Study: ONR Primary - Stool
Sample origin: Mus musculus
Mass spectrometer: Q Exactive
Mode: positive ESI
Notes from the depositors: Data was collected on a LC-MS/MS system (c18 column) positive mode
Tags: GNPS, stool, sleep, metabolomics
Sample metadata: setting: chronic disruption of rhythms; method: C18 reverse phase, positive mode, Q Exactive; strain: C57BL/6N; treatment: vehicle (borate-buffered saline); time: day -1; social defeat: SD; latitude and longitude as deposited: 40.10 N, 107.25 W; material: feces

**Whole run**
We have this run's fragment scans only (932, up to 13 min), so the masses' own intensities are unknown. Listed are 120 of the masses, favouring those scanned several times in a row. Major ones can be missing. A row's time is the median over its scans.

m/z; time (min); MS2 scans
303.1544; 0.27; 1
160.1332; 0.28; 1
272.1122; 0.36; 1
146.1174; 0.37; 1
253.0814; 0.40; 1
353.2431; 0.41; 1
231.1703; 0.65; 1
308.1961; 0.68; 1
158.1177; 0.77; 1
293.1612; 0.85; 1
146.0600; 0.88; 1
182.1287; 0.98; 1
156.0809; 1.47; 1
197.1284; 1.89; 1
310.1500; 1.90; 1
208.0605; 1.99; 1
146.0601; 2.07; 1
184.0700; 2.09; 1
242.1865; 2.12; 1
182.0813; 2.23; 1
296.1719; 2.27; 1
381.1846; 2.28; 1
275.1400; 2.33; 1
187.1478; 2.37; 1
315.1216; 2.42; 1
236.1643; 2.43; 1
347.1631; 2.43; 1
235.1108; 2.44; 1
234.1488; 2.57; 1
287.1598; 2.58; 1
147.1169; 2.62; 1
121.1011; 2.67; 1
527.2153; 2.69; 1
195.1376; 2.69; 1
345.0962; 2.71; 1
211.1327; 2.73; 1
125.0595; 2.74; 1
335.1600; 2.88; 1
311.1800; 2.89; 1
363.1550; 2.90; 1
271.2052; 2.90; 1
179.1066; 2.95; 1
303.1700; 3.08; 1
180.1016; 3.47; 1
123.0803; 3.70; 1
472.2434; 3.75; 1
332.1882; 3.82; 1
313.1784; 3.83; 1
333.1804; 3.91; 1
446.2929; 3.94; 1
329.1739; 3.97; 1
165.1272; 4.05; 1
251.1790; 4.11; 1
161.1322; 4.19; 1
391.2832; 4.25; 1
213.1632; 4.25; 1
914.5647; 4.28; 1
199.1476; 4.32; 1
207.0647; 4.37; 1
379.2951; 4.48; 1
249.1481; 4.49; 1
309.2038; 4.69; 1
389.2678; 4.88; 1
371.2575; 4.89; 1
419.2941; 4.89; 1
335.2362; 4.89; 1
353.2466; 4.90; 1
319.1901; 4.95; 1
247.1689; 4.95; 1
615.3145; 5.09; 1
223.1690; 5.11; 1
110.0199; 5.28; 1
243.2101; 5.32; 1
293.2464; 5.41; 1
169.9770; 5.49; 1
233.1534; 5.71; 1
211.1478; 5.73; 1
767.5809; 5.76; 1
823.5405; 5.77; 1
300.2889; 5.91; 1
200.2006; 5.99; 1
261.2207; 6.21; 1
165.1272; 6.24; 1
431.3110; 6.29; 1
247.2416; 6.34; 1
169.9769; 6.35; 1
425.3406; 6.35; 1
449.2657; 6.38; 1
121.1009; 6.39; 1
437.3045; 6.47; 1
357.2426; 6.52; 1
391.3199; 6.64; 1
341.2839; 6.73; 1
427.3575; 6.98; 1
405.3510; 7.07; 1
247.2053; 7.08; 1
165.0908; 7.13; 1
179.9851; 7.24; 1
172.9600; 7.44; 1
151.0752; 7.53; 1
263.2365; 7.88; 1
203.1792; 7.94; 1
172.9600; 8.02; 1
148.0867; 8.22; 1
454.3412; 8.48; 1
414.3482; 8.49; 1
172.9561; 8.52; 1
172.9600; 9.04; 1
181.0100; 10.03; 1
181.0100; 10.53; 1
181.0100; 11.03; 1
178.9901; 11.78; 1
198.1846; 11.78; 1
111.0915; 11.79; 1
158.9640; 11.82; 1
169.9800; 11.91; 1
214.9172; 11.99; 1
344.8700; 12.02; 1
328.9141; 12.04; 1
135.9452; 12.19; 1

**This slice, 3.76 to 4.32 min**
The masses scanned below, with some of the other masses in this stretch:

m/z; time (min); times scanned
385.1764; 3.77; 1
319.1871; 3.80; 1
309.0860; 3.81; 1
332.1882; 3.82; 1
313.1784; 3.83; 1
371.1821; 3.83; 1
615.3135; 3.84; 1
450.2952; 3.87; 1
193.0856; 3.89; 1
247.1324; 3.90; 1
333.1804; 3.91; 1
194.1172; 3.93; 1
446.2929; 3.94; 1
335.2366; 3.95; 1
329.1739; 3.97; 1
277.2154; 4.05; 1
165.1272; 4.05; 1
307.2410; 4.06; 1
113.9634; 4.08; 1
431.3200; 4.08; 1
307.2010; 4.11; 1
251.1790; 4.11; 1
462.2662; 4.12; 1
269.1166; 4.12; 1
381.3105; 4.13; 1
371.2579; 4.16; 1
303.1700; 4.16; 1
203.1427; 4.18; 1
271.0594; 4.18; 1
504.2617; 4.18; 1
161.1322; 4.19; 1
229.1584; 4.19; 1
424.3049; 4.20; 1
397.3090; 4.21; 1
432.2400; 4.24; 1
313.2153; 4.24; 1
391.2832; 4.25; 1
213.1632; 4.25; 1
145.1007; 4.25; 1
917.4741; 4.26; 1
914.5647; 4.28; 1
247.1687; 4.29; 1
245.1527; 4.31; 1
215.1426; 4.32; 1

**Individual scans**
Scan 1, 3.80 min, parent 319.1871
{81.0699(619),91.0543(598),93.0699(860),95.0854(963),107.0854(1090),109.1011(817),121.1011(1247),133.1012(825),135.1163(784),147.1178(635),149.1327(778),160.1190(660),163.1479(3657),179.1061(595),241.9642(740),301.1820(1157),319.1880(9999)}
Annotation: Tentative composition C17H28NaO4+. Another ion of the same compound would help confirm this.
Peaks: 319.1880 precursor; 179.1061 C11H15O2+; 163.1479 C12H19+; 149.1327 C11H17+; 147.1178 C11H15+; 135.1163 C10H15+; 133.1012 C10H13+; 121.1011 C9H13+; 109.1011 C8H13+; 107.0854 C8H11+; 95.0854 C7H11+; 93.0699 C7H9+; 91.0543 C7H7+; 81.0699 C6H9+

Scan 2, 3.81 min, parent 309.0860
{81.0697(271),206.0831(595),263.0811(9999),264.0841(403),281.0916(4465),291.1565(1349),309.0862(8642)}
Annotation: [M+H]+ of C17H12N2O4, probably Flazin, O=C(O)c1cc2c([nH]c3ccccc32)c(-c2ccc(CO)o2)n1.
Chance of each structure for C17H12N2O4 [M+H]+: Flazin, O=C(O)c1cc2c([nH]c3ccccc32)c(-c2ccc(CO)o2)n1, p=0.76; something else, p=0.24
Peaks: 309.0862 precursor; 281.0916 C16H13N2O3+ (loss of CO); 263.0811 C16H11N2O2+ (loss of CH2O2)

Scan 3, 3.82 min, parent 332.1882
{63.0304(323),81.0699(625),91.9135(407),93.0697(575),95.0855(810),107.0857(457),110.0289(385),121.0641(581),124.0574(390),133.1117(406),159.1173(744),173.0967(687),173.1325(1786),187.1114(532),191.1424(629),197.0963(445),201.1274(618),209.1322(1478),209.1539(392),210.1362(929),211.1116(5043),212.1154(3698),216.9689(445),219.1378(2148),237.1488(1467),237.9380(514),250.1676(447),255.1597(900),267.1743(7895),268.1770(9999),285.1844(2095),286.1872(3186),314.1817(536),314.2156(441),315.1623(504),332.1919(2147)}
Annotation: Tentative composition C16H30NO4S+. A better scan would help confirm this. Much of the strong signal is not assigned to this ion.

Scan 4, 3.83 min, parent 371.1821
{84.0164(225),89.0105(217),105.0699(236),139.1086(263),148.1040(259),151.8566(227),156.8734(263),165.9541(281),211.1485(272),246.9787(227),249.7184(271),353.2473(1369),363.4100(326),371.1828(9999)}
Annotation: Tentative composition C20H28NaO5+. A better scan would help confirm this.

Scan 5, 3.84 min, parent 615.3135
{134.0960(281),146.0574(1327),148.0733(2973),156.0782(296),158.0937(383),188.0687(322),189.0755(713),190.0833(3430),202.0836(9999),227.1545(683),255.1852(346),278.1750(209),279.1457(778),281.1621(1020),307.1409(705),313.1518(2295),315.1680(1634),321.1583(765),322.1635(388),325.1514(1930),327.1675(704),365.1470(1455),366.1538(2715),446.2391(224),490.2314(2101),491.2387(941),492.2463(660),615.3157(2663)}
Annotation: Tentatively Urobilinogen, CCC1=C(C)C(Cc2[nH]c(Cc3[nH]c(CC4NC(=O)C(C)=C4CC)c(C)c3CCC(=O)O)c(CCC(=O)O)c2C)NC1=O (C33H44N4O6, [M+Na]+).
Chance of each structure for C33H44N4O6 [M+Na]+: Urobilinogen, CCC1=C(C)C(Cc2[nH]c(Cc3[nH]c(CC4NC(=O)C(C)=C4CC)c(C)c3CCC(=O)O)c(CCC(=O)O)c2C)NC1=O, p=0.63; CCC1=C(C)C(Cc2[nH]c(Cc3[nH]c(CC4NC(=O)C(CC)=C4C)c(C)c3CCC(=O)O)c(CCC(=O)O)c2C)NC1=O, p=0.04; something else, p=0.33
Peaks: 615.3157 precursor; 492.2463 C26H35N3NaO5+; 490.2314 C26H33N3NaO5+; 365.1470 C19H22N2NaO4+; 327.1675 C17H24N2NaO3+; 321.1583 C18H22N2NaO2+; 315.1680 C16H24N2NaO3+; 313.1518 C16H22N2NaO3+; 281.1621 C16H22N2NaO+; 227.1545 C15H19N2+; 202.0836 C10H13NNaO2+; 190.0833 C9H13NNaO2+; 148.0733 C7H11NNaO+; 146.0574 C7H9NNaO+

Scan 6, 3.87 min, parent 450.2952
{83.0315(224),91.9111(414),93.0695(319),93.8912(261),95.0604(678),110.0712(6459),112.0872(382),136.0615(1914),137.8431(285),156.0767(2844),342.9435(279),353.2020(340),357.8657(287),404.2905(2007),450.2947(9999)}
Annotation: Likely formula C24H39N3O5 ([M+H]+, ion C24H40N3O5+). Likely class: Carboxylic acids and derivatives. A better scan would help confirm this.
Peaks: 450.2947 precursor; 404.2905 C23H38N3O3+ (loss of CH2O2); 156.0767 C6H10N3O2+; 112.0872 C5H10N3+; 110.0712 C5H8N3+; 95.0604 C5H7N2+; 93.0695 C7H9+

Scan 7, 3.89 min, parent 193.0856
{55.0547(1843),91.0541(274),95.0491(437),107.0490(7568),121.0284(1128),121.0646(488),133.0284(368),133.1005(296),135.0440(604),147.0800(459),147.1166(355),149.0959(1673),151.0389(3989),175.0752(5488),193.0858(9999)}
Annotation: The ion is C11H13O3+.
Peaks: 193.0858 precursor; 175.0752 C11H11O2+ (loss of H2O); 151.0389 C8H7O3+ (loss of C3H6); 149.0959 C10H13O+ (loss of CO2); 147.0800 C10H11O+ (loss of CH2O2); 135.0440 C8H7O2+ (loss of C3H6O); 133.0284 C8H5O2+ (loss of C3H8O); 121.0646 C8H9O+ (loss of C3H4O2); 121.0284 C7H5O2+ (loss of C4H8O); 107.0490 C7H7O+ (loss of C4H6O2); 95.0491 C6H7O+ (loss of C5H6O2); 55.0547 C4H7+

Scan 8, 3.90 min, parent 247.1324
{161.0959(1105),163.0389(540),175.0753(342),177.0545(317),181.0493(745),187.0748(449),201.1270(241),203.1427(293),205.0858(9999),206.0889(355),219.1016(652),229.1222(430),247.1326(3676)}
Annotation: The ion is C15H19O3+.
Peaks: 247.1326 precursor; 229.1222 C15H17O2+ (loss of H2O); 219.1016 C13H15O3+ (loss of C2H4); 205.0858 C12H13O3+ (loss of C3H6); 187.0748 C12H11O2+ (loss of C3H8O); 163.0389 C9H7O3+ (loss of C6H12); 161.0959 C11H13O+ (loss of C4H6O2)

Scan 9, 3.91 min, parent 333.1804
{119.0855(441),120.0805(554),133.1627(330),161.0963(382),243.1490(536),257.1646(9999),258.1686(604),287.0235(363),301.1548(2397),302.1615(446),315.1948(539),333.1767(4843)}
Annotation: Tentative composition C18H25N2O4+.
Peaks: 301.1548 C17H21N2O3+ (loss of CH4O); 257.1646 C16H21N2O+ (loss of C2H4O3); 243.1490 C15H19N2O+ (loss of C3H6O3); 120.0805 C8H10N+; 119.0855 C9H11+

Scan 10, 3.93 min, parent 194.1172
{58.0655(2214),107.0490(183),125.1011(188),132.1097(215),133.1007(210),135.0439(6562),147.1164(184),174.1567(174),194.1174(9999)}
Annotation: Tentatively (4-carboxyphenyl)methyl-trimethylazanium, C[N+](C)(C)Cc1ccc(C(=O)O)cc1 (C11H16NO2, [M]+).
Chance of each structure for C11H16NO2 [M]+: (4-carboxyphenyl)methyl-trimethylazanium, C[N+](C)(C)Cc1ccc(C(=O)O)cc1, p=0.57; (3-carboxyphenyl)methyl-trimethylazanium, C[N+](C)(C)Cc1cccc(C(=O)O)c1, p=0.06; something else, p=0.37
Peaks: 194.1174 precursor; 135.0439 C8H7O2+ (loss of C3H9N); 58.0655 C3H8N+

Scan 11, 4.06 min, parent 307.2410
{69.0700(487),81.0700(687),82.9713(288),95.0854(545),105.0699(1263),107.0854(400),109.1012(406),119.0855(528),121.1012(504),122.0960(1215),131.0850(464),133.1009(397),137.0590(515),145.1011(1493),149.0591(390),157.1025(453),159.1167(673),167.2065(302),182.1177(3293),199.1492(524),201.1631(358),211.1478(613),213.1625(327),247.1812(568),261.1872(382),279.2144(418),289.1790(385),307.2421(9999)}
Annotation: Tentative composition C23H31+. May be an in-source fragment.
Peaks: 307.2421 precursor; 211.1478 C16H19+ (loss of C7H12); 201.1631 C15H21+; 159.1167 C12H15+; 145.1011 C11H13+; 133.1009 C10H13+; 131.0850 C10H11+; 121.1012 C9H13+; 119.0855 C9H11+; 109.1012 C8H13+; 107.0854 C8H11+; 105.0699 C8H9+; 95.0854 C7H11+; 81.0700 C6H9+; 69.0700 C5H9+

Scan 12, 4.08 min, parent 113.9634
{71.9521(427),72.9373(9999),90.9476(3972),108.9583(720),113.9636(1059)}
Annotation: Reads as iron adduct ion (FeC2H4NO+).

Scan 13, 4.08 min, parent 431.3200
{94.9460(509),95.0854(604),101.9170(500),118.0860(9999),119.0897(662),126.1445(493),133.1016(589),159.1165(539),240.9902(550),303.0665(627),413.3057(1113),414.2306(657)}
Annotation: Low-mass fragments fit 159.1165 C12H15+, 133.1016 C10H13+, 118.0860 C5H12NO2+, 95.0854 C7H11+. No formula scored well. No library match.

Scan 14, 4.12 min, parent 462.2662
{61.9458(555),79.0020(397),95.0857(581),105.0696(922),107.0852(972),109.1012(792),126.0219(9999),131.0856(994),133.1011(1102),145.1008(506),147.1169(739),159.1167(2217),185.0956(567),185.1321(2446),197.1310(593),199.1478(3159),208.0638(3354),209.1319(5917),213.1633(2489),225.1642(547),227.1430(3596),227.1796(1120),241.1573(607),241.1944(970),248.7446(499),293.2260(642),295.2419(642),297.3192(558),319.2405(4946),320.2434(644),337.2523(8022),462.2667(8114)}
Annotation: Tentative composition C26H40NO4S+.
Peaks: 462.2667 precursor; 337.2523 C24H33O+; 295.2419 C22H31+; 293.2260 C22H29+; 241.1944 C18H25+; 227.1796 C17H23+; 227.1430 C16H19O+; 225.1642 C17H21+; 213.1633 C16H21+; 209.1319 C16H17+; 208.0638 C7H14NO4S+; 199.1478 C15H19+; 185.1321 C14H17+; 185.0956 C13H13O+; 159.1167 C12H15+; 147.1169 C11H15+; 145.1008 C11H13+; 133.1011 C10H13+; 131.0856 C10H11+; 126.0219 C2H8NO3S+; 109.1012 C8H13+; 107.0852 C8H11+; 105.0696 C8H9+; 95.0857 C7H11+

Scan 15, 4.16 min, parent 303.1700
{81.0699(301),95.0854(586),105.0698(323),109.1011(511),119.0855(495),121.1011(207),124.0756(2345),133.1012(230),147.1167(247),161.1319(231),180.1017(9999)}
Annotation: Tentative composition C17H23N2O3+.
Peaks: 180.1017 C10H14NO2+; 124.0756 C7H10NO+; 119.0855 C9H11+; 109.1011 C8H13+; 95.0854 C7H11+

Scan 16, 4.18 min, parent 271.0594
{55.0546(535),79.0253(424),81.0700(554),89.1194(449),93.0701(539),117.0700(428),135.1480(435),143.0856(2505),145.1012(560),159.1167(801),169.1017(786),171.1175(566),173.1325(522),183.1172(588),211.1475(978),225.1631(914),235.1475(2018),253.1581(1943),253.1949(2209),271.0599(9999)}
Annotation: The ion is C15H11O5+. A better scan would help confirm this.

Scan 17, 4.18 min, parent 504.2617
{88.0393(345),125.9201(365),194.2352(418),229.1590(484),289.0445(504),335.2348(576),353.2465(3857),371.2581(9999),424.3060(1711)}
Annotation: The ion is C24H42NO8S+. A better scan would help confirm this.

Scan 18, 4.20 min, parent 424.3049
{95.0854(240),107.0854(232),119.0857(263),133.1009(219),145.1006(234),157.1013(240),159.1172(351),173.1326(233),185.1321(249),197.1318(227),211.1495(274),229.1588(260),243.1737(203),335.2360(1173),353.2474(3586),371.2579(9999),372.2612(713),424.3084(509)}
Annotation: [M+NH4]+ of C24H38O5; probably 3-Dehydrocholic acid, CC(CCC(=O)O)C1CCC2C3C(O)CC4CC(=O)CCC4(C)C3CC(O)C12C or a near isomer. Likely class: Steroids and steroid derivatives.
Chance of each structure for C24H38O5 [M+NH4]+: 3-Dehydrocholic acid, CC(CCC(=O)O)C1CCC2C3C(O)CC4CC(=O)CCC4(C)C3CC(O)C12C, p=0.39; something else, p=0.61
Peaks: 424.3084 precursor; 371.2579 C24H35O3+ (loss of 2 H2O + NH3); 353.2474 C24H33O2+; 335.2360 C24H31O+

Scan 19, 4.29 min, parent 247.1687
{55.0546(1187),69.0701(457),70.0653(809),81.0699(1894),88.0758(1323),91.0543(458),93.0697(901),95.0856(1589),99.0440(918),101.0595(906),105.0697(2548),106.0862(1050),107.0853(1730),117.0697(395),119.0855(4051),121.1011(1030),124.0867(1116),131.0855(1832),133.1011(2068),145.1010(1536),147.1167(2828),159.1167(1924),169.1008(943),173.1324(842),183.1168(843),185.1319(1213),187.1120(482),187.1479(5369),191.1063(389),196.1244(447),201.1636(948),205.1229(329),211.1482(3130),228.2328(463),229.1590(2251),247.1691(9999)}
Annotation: Losses from the precursor: H2O to 229.1590, 2 H2O to 211.1482, CH2O2 to 201.1636, C2H4O2 to 187.1479. Low-mass fragments fit 173.1324 C13H17+, 159.1167 C12H15+, 147.1167 C11H15+, 145.1010 C11H13+, 133.1011 C10H13+, 131.0855 C10H11+, 121.1011 C9H13+, 119.0855 C9H11+, 117.0697 C9H9+, 107.0853 C8H11+, 105.0697 C8H9+, 101.0595 C5H9O2+, 99.0440 C5H7O2+, 95.0856 C7H11+, 93.0697 C7H9+, 91.0543 C7H7+, 81.0699 C6H9+, 70.0653 C4H8N+, 69.0701 C5H9+, 55.0546 C4H7+. Possible markers: 70.0653 (proline immonium). No formula scored well. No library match.

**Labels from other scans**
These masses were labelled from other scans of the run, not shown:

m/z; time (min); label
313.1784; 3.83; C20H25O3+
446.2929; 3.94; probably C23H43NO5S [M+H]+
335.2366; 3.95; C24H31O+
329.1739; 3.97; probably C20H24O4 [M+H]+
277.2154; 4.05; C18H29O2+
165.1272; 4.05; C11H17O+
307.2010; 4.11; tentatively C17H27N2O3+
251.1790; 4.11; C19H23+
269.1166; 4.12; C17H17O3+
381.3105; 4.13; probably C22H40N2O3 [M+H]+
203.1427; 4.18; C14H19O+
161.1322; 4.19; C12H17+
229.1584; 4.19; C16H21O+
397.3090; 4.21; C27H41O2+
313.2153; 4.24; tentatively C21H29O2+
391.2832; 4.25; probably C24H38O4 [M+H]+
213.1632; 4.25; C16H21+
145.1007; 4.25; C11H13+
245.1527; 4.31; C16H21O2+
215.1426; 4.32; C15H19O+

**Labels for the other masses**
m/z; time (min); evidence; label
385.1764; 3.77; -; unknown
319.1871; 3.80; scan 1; tentatively C17H28NaO4+
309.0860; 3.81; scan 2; likely Flazin, C17H12N2O4 [M+H]+
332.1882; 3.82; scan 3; tentatively C16H30NO4S+ (the spectrum may be mixed)
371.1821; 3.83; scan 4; tentatively C20H28NaO5+
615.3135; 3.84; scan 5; tentatively Urobilinogen, C33H44N4O6 [M+Na]+
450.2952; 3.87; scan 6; probably C24H39N3O5 [M+H]+
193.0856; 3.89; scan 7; C11H13O3+
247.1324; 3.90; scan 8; C15H19O3+
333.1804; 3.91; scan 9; tentatively C18H25N2O4+
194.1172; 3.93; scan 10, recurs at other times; tentatively (4-carboxyphenyl)methyl-trimethylazanium, C11H16NO2 [M]+, usually a lab contaminant (perhaps background, or a peak's tail)
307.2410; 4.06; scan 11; tentatively C23H31+
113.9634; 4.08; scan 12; probably an iron adduct ion
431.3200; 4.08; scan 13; unknown
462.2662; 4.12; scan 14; tentatively C26H40NO4S+
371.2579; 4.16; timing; probably [M+H-2H2O]+ of the molecule that gives 424.3049 (likely 3-Dehydrocholic acid or an isomer)
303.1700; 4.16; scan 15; tentatively C17H23N2O3+
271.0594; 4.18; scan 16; probably C15H11O5+
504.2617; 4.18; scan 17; probably C24H42NO8S+
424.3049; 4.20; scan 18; likely 3-Dehydrocholic acid or an isomer, C24H38O5 [M+NH4]+
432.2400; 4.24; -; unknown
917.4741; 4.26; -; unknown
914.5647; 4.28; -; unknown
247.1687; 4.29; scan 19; unknown

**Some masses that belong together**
- At 4.20 min, 2 masses probably come from one molecule, likely 3-Dehydrocholic acid or an isomer (C24H38O5): 424.3049 [M+NH4]+ and 371.2579 [M+H-2H2O]+.